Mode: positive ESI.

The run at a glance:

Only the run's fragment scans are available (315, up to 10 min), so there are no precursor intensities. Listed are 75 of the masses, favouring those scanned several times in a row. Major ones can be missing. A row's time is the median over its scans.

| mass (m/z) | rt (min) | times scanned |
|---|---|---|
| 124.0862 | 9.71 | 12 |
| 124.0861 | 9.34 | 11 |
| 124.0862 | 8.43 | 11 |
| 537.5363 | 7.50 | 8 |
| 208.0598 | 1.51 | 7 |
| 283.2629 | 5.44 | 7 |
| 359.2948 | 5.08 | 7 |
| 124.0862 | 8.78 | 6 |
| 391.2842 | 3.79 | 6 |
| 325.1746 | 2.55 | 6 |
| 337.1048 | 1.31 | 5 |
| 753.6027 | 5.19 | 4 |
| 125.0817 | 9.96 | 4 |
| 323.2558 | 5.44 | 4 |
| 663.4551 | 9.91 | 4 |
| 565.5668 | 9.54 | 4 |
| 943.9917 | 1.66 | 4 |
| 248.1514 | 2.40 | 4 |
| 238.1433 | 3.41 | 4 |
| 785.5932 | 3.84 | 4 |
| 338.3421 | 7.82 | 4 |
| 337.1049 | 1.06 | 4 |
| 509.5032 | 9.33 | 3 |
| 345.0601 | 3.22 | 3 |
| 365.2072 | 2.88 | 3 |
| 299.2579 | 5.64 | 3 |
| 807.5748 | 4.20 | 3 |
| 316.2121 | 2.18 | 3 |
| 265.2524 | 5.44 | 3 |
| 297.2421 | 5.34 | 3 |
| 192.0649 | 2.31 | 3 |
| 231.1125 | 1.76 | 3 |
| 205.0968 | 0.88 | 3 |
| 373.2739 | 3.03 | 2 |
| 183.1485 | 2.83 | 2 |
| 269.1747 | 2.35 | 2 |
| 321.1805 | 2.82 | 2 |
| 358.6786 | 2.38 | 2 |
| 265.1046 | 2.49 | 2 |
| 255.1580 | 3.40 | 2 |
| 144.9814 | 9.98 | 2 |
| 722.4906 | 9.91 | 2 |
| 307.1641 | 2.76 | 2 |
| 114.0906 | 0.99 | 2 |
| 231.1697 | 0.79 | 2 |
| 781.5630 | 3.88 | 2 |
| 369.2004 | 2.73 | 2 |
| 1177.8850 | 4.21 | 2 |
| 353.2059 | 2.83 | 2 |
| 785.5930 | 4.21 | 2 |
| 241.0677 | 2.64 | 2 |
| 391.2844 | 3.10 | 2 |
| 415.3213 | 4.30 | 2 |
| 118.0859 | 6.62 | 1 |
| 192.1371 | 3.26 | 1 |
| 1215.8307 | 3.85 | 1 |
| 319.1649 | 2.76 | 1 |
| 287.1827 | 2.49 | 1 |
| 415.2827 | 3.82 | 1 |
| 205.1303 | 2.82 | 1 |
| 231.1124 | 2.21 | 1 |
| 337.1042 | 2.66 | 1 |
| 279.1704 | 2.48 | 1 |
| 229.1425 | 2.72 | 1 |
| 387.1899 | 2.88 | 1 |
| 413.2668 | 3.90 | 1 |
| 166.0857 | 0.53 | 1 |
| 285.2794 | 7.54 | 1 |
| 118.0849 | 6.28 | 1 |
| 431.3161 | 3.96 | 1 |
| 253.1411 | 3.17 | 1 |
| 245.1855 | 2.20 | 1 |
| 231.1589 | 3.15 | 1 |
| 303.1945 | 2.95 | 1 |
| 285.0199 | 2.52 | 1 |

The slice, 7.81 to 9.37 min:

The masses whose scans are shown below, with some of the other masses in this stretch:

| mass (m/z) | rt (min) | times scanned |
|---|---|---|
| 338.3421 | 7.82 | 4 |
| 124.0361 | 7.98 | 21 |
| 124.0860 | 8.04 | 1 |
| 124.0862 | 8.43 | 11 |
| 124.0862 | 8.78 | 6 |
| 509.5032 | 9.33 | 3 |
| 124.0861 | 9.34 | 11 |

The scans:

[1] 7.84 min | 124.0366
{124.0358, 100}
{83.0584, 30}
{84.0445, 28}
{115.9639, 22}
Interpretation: Best ion formula, uncertain: C4H7NNaO2+. A better scan would help confirm this.

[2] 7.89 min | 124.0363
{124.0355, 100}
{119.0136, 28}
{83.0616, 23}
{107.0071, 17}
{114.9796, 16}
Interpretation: Best ion formula, uncertain: C4H7NNaO2+. A better scan would help confirm this.

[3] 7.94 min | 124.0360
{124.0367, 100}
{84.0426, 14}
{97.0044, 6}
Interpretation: Best ion formula, uncertain: C4H7NNaO2+. A better scan would help confirm this. Confidence 0.74.

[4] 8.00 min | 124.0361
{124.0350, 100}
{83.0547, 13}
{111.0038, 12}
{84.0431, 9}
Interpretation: Best ion formula, uncertain: C4H7NNaO2+. A better scan would help confirm this.

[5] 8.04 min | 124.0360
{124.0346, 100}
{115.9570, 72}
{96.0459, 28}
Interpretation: Best ion formula, uncertain: C4H7NNaO2+. A better scan would help confirm this.

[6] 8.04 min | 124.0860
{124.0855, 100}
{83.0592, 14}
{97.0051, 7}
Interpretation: Best ion formula, uncertain: C6H10N3+. A better scan would help confirm this.

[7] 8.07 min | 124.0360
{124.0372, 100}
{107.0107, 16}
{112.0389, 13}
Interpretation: Best ion formula, uncertain: C4H7NNaO2+. A better scan would help confirm this. Confidence 0.66.
Peak formulas, by exact mass: 124.0372 C4H7NNaO2+ (precursor) | 107.0107 C4H4NaO2+ (NH3 lost)

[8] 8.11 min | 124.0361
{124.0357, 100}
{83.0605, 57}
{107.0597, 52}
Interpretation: Best ion formula, uncertain: C4H7NNaO2+. A better scan would help confirm this.

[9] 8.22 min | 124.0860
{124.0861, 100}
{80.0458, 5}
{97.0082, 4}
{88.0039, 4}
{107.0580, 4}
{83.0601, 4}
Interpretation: Best ion formula, uncertain: C6H10N3+. A better scan would help confirm this.

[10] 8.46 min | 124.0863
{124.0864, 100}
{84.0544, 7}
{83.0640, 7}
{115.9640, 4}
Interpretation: Composition C6H10N3+; not identified further. A better scan would help confirm this.

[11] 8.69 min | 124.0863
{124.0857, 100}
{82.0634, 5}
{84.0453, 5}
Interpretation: Best ion formula, uncertain: C6H10N3+. A better scan would help confirm this.

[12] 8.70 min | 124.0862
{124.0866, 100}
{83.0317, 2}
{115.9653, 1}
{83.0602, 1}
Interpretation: Composition C6H10N3+; not identified further. A better scan would help confirm this.

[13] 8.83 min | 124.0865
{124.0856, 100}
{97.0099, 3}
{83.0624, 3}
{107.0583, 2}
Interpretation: Best ion formula, uncertain: C6H10N3+.

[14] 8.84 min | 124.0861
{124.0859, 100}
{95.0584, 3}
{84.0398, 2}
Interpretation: Composition C6H10N3+; not identified further. A better scan would help confirm this.

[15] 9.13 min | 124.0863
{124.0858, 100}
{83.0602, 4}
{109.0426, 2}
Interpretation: Composition C6H10N3+; not identified further. A better scan would help confirm this. Confidence 0.96.
Peak formulas, by exact mass: 124.0858 C6H10N3+ (precursor) | 83.0602 C4H7N2+ (C2H3N lost)

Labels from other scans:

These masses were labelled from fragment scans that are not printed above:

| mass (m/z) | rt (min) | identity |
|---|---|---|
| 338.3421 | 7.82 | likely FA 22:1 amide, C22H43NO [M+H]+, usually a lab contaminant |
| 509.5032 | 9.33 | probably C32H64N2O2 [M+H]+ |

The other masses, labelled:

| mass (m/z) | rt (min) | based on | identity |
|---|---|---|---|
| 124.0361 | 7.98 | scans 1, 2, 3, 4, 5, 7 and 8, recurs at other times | tentatively C4H7NNaO2+ (perhaps background, or a peak's tail) |
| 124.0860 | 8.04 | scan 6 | tentatively C6H10N3+ |
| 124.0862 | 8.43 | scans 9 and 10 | tentatively C6H10N3+ |
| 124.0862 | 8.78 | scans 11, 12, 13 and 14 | tentatively C6H10N3+ |
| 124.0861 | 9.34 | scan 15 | probably C6H10N3+ |